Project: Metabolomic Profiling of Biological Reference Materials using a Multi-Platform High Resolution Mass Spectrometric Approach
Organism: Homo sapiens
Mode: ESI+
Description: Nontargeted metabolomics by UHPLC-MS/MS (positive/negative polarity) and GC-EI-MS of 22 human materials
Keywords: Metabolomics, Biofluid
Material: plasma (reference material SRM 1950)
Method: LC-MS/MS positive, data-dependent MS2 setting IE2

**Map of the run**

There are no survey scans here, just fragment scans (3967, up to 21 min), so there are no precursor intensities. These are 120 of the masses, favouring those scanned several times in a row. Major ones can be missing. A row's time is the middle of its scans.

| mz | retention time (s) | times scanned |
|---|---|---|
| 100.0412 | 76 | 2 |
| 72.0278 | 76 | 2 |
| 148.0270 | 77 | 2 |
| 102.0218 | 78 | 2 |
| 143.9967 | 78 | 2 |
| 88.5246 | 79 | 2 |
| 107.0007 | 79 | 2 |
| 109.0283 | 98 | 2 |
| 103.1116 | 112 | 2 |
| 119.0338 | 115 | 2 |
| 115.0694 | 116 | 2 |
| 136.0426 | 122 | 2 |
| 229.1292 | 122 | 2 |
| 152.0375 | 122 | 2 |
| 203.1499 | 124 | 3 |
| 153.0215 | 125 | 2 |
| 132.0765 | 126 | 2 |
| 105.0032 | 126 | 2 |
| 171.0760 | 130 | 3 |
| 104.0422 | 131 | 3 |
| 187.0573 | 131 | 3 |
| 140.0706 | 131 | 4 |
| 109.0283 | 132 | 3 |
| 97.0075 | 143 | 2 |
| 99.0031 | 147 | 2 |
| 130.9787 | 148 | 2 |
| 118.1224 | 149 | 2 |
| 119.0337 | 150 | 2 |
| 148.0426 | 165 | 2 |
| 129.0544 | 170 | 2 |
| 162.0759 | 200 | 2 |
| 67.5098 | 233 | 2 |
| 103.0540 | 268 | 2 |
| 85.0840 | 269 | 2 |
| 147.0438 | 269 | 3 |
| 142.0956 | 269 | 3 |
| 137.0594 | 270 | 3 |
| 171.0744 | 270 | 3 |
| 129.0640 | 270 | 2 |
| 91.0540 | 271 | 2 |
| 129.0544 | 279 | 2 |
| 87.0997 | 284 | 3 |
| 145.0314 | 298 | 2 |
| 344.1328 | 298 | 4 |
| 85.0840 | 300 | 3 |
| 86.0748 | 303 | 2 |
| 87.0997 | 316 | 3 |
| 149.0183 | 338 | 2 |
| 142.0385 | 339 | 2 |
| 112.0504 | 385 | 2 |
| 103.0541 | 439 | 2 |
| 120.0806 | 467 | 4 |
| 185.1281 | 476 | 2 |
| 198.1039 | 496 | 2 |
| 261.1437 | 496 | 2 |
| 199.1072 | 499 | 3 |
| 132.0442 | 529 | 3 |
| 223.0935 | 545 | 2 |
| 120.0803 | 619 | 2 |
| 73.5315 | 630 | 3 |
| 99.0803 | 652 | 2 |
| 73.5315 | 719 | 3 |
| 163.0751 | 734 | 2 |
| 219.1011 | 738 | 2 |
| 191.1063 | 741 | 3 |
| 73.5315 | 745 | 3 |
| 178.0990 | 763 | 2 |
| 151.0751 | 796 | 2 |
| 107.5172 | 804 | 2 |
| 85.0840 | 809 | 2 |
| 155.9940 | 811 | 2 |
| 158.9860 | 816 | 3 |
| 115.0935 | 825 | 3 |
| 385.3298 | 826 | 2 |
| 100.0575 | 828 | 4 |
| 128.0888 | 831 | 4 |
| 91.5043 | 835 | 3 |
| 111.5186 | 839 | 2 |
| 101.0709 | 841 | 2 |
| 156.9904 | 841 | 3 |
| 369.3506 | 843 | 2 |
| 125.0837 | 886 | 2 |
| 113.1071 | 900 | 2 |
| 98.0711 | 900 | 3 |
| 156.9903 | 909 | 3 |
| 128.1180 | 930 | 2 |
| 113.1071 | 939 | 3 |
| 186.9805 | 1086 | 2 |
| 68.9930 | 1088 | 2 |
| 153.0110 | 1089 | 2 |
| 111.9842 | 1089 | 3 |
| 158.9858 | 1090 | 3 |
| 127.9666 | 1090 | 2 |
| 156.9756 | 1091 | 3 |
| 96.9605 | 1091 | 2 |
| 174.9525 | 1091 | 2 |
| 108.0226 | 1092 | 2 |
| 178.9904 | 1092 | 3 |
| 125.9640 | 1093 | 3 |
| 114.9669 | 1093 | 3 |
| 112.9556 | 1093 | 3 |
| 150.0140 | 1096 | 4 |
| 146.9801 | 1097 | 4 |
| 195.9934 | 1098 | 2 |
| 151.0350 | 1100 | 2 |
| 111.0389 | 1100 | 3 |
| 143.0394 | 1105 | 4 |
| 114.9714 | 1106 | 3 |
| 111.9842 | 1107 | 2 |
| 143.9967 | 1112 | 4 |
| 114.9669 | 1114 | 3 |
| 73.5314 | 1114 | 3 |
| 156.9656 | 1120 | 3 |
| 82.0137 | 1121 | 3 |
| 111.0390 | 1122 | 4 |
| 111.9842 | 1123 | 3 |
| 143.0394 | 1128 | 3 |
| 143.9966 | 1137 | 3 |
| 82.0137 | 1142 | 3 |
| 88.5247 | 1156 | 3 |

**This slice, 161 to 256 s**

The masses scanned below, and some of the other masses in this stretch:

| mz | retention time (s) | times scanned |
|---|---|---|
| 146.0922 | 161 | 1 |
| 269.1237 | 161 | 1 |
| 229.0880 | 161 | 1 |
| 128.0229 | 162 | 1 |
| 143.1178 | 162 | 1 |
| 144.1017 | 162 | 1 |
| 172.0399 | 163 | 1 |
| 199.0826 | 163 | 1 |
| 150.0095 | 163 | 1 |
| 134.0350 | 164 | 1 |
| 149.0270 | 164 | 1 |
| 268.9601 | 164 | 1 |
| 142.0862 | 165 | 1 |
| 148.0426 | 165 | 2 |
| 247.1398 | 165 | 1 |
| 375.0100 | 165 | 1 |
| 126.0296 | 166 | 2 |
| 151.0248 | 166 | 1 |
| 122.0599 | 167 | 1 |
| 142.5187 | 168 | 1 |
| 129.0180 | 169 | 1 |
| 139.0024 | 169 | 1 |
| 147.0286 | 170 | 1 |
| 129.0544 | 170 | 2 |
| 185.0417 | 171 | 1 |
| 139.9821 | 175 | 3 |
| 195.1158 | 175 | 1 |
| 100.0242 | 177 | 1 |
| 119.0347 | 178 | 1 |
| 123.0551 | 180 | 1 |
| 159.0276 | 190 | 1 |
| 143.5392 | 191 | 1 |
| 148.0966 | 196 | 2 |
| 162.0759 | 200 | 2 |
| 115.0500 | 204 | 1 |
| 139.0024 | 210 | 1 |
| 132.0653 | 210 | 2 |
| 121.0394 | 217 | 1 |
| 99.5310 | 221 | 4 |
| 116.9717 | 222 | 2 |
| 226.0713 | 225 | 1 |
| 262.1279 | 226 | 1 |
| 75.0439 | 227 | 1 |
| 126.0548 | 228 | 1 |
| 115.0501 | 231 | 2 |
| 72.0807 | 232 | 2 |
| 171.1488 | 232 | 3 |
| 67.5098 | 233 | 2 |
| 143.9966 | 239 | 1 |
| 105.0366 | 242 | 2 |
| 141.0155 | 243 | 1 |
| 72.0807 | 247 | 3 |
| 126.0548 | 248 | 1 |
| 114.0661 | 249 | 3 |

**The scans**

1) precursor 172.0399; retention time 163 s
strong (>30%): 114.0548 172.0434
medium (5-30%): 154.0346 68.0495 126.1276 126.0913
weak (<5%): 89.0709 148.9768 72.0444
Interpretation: Best ion formula, uncertain: C5H11NNaO2S+. A better scan would help confirm this.
Fragment ions:
  114.0548 C5H8NO2+
  68.0495 C4H6N+

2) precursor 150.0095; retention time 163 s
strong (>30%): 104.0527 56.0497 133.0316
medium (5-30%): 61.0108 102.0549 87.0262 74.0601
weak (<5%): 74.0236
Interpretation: No formula scored well. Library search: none.

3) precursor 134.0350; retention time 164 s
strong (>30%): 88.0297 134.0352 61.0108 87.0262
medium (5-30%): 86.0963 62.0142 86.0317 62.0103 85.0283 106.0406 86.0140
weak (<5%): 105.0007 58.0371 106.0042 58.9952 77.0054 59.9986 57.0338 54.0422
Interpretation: Mass differences fit CH2O2 to 88.0297, CH4S to 86.0317. Small ions: 85.0283 C4H5O2+. No formula scored well. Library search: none.

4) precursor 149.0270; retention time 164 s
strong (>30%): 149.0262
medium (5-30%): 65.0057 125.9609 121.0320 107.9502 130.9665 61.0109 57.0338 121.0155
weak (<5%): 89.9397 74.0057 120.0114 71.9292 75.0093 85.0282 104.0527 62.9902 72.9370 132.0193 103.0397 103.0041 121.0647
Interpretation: Likely formula C5H8O3S ([M+H]+, ion C5H9O3S+).

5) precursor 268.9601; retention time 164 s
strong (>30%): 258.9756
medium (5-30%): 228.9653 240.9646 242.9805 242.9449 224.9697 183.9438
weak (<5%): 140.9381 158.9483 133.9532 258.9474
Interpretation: Reads as inorganic or metal-containing ion.

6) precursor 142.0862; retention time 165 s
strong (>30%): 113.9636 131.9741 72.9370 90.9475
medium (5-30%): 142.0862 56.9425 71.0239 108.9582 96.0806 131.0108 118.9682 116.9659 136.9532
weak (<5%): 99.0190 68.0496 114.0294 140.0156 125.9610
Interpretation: Best ion formula, uncertain: C7H12NO2+. Some main peaks are unassigned, so the spectrum may be mixed.

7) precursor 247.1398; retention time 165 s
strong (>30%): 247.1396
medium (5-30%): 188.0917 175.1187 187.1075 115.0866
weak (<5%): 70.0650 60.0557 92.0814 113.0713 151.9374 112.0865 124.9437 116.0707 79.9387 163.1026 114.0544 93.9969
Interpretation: Likely formula C9H18N4O4 ([M+H]+, ion C9H19N4O4+). Likely class: Carboxylic acids and derivatives.
Possible structures for C9H18N4O4 [M+H]+ (probability):
  CC(O)C(=O)NC(CCCNC(=N)N)C(=O)O (in silico), p=0.19
  not listed, p=0.81
Fragment ions:
  247.1396 precursor
  188.0917 C8H14NO4+ (loss of CH5N3)
  187.1075 C8H15N2O3+ (loss of CH4N2O)
  175.1187 C6H15N4O2+ (loss of C3H4O2)
  116.0707 C5H10NO2+
  115.0866 C5H11N2O+
  114.0544 C5H8NO2+
  113.0713 C5H9N2O+
  112.0865 C5H10N3+
  70.0650 C4H8N+

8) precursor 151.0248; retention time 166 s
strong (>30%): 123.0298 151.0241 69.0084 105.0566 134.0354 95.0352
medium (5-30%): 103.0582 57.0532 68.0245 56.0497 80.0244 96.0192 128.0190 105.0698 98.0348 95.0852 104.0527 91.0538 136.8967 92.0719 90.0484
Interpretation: Best ion formula, uncertain: C5H3N4O2+.
Possible structures for C5H2N4O2 [M+H]+ (probability):
  purine-2,6-dione, O=C1N=C2N=CN=C2C(=O)N1, p=0.10
  4H-pyrazolo[4,3-d]pyrimidine-3,5-dione, O=C1N=Nc2cnc(=O)[nH]c21, p=0.05
  c1nc2[nH]c3nc(c-2n1)OO3, p=0.04
  not listed, p=0.81
Fragment ions:
  151.0241 precursor
  123.0298 C4H3N4O+ (loss of CO)
  96.0192 C3H2N3O+ (loss of C2HNO)
  80.0244 C3H2N3+ (loss of C2HNO2)
  69.0084 C2HN2O+ (loss of C3H2N2O)

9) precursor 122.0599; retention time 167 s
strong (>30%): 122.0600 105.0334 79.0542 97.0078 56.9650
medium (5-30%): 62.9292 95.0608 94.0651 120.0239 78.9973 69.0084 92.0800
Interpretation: Tentatively Benzamide, NC(=O)c1ccccc1 or a related isomer (C7H7NO, [M+H]+). Likely class: Benzene and substituted derivatives.
Possible structures for C7H7NO [M+H]+ (probability):
  Benzamide, NC(=O)c1ccccc1, p=0.33
  4-azatricyclo[3.3.0.02,8]oct-6-en-3-one, O=C1NC2C=CC3C1C23, p=0.17
  2-azabicyclo[2.2.2]octa-5,7-dien-3-one, O=C1NC2C=CC1C=C2, p=0.07
  5-isocyanatocyclohexa-1,3-diene, O=C=NC1C=CC=CC1, p=0.03
  not listed, p=0.40
Fragment ions:
  122.0600 precursor
  105.0334 C7H5O+ (loss of NH3)
  94.0651 C6H8N+ (loss of CO)
  79.0542 C6H7+ (loss of HNCO)

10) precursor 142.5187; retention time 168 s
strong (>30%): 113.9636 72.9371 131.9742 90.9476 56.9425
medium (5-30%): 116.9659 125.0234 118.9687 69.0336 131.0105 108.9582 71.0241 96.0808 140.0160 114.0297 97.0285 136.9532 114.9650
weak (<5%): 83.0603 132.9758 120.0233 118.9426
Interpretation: Reads as inorganic or metal-containing ion.

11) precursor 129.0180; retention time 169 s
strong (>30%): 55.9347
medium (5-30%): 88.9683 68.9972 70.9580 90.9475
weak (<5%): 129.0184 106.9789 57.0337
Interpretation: Reads as inorganic or metal-containing ion.

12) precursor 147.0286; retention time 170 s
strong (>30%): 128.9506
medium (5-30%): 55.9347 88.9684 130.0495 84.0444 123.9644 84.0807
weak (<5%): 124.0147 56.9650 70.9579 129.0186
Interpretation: Reads as inorganic or metal-containing ion.

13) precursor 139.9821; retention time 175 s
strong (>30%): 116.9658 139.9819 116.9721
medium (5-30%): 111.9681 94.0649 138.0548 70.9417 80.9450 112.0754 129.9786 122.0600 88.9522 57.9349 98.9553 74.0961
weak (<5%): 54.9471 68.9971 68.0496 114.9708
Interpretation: Reads as inorganic or metal-containing ion.

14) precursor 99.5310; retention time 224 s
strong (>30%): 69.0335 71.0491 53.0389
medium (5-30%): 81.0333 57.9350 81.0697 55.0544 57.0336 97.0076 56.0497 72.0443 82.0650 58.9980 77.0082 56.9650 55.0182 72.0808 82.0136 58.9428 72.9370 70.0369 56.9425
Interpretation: No formula scored well. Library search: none.

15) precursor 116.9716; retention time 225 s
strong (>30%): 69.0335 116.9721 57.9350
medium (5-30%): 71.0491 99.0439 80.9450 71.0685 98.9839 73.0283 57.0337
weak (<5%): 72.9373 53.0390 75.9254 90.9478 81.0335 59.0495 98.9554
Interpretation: Reads as inorganic or metal-containing ion. A better scan would help confirm this.

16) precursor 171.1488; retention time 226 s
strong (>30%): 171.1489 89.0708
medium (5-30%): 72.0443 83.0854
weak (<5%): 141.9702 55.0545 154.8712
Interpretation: Likely formula C9H18N2O ([M+H]+, ion C9H19N2O+).
Possible structures for C9H18N2O [M+H]+ (probability):
  3-Cyclohexyl-1,1-dimethylurea, CN(C)C(=O)NC1CCCCC1, p=0.28
  not listed, p=0.72
Fragment ions:
  171.1489 precursor
  89.0708 C3H9N2O+ (loss of C6H10)
  83.0854 C6H11+ (loss of C3H8N2O)
  72.0443 C3H6NO+ (loss of C6H13N)

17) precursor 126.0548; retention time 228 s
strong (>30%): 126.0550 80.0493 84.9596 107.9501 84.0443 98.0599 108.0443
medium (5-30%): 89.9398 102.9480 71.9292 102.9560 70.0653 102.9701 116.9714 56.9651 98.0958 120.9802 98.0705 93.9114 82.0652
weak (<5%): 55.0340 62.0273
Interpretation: The ion is C6H8NO2+.

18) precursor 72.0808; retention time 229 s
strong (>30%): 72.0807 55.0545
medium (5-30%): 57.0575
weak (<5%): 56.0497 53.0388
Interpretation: The ion is C4H10N+.
Fragment ions:
  72.0807 precursor
  56.0497 C3H6N+ (loss of CH4)
  55.0545 C4H7+ (loss of NH3)

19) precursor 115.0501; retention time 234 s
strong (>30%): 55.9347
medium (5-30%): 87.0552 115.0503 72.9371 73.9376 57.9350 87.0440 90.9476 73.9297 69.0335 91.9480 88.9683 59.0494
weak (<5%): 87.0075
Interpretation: Likely formula C4H6N2O2 ([M+H]+, ion C4H7N2O2+). Some main peaks are unassigned, so the spectrum may be mixed.

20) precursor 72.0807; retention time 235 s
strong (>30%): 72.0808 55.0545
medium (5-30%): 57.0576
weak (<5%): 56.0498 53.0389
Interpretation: The ion is C4H10N+.
Fragment ions:
  72.0808 precursor
  56.0498 C3H6N+ (loss of CH4)
  55.0545 C4H7+ (loss of NH3)

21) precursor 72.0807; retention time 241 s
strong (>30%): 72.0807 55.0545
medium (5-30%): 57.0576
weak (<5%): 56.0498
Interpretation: The ion is C4H10N+.
Fragment ions:
  72.0807 precursor
  56.0498 C3H6N+ (loss of CH4)
  55.0545 C4H7+ (loss of NH3)

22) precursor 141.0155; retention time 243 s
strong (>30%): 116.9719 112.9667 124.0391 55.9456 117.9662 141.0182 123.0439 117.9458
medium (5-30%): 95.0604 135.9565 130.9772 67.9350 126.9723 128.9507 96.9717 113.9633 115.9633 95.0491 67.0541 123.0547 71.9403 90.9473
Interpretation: Reads as inorganic or metal-containing ion.

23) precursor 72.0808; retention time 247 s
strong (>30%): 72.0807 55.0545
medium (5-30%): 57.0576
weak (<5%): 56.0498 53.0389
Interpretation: Likely formula C4H9N ([M+H]+, ion C4H10N+).
Possible structures (probability):
  Pyrrolidine, C1CCNC1 as [M+H]+, p=0.38
  1-amino-2-methylpropan-2-ol, CC(C)(O)CN as [M+H-H2O]+, p=0.05
  not listed, p=0.57
Fragment ions:
  72.0807 precursor
  56.0498 C3H6N+ (loss of CH4)
  55.0545 C4H7+ (loss of NH3)

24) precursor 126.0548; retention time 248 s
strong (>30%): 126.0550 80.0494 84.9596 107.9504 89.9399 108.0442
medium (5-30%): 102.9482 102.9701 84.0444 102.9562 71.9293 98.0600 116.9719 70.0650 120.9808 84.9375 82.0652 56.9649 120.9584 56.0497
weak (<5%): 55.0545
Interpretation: The ion is C6H8NO2+.

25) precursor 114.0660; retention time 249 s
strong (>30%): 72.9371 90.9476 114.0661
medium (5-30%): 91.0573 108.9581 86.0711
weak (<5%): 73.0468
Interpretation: The ion is C4H8N3O+. A better scan would help confirm this. Some main peaks are unassigned, so the spectrum may be mixed.

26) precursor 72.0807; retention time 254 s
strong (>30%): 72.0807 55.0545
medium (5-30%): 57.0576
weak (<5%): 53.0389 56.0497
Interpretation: Likely formula C4H9N ([M+H]+, ion C4H10N+).
Possible structures (probability):
  Pyrrolidine, C1CCNC1 as [M+H]+, p=0.38
  1-amino-2-methylpropan-2-ol, CC(C)(O)CN as [M+H-H2O]+, p=0.05
  not listed, p=0.57
Fragment ions:
  72.0807 precursor
  55.0545 C4H7+ (loss of NH3)

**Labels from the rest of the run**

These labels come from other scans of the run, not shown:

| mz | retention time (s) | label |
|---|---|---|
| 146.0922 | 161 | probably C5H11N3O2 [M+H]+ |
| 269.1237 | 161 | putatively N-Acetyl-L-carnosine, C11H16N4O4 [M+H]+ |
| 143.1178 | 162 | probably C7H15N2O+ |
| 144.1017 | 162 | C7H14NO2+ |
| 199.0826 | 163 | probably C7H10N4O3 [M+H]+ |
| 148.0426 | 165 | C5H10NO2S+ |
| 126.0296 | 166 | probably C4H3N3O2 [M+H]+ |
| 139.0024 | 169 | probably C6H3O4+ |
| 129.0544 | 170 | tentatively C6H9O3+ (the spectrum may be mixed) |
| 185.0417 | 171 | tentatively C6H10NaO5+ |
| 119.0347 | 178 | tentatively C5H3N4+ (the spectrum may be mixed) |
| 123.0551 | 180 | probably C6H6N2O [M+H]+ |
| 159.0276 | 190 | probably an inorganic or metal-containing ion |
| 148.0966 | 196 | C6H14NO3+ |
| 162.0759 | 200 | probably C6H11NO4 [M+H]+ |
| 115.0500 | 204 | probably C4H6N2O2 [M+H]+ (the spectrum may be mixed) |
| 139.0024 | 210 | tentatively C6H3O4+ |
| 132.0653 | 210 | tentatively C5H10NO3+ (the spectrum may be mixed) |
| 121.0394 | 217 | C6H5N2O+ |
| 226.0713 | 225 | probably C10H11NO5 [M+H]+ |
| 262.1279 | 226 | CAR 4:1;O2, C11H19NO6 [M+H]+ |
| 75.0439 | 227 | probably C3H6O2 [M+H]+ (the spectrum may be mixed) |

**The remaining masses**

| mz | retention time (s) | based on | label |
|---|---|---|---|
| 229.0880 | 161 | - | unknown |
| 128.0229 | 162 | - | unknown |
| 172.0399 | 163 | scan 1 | tentatively C5H11NNaO2S+ |
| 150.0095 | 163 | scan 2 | unknown |
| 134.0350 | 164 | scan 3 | unknown |
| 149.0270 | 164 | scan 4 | probably C5H8O3S [M+H]+ |
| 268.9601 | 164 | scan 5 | probably an inorganic or metal-containing ion |
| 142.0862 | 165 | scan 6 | tentatively C7H12NO2+ (the spectrum may be mixed) |
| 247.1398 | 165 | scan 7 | probably C9H18N4O4 [M+H]+ |
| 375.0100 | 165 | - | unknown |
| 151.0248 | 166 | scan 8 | tentatively C5H3N4O2+ |
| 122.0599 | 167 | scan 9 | tentatively Benzamide or an isomer, C7H7NO [M+H]+ |
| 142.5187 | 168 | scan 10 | probably an inorganic or metal-containing ion |
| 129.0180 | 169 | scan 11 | probably an inorganic or metal-containing ion |
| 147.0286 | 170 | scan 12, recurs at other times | probably an inorganic or metal-containing ion (perhaps background, or a peak's tail) |
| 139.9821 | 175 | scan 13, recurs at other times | probably an inorganic or metal-containing ion (perhaps background, or a peak's tail) |
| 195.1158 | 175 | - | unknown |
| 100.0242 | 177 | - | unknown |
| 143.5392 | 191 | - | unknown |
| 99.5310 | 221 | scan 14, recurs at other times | unknown (perhaps background, or a peak's tail) |
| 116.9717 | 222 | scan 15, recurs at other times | probably an inorganic or metal-containing ion (perhaps background, or a peak's tail) |
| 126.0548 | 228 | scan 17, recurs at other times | probably C6H8NO2+ (perhaps background, or a peak's tail) |
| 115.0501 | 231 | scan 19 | probably C4H6N2O2 [M+H]+ (the spectrum may be mixed) |
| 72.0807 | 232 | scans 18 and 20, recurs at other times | C4H10N+ (perhaps background, or a peak's tail) |
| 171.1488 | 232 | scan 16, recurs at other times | probably C9H18N2O [M+H]+ (perhaps background, or a peak's tail) |
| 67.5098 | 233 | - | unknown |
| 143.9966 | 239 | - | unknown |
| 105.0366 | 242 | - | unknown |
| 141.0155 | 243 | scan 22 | probably an inorganic or metal-containing ion |
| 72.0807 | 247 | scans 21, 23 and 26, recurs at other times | probably C4H9N [M+H]+ (perhaps background, or a peak's tail) |
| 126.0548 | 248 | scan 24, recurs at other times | probably C6H8NO2+ (perhaps background, or a peak's tail) |
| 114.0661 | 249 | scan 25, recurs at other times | probably C4H8N3O+ (the spectrum may be mixed) (perhaps background, or a peak's tail) |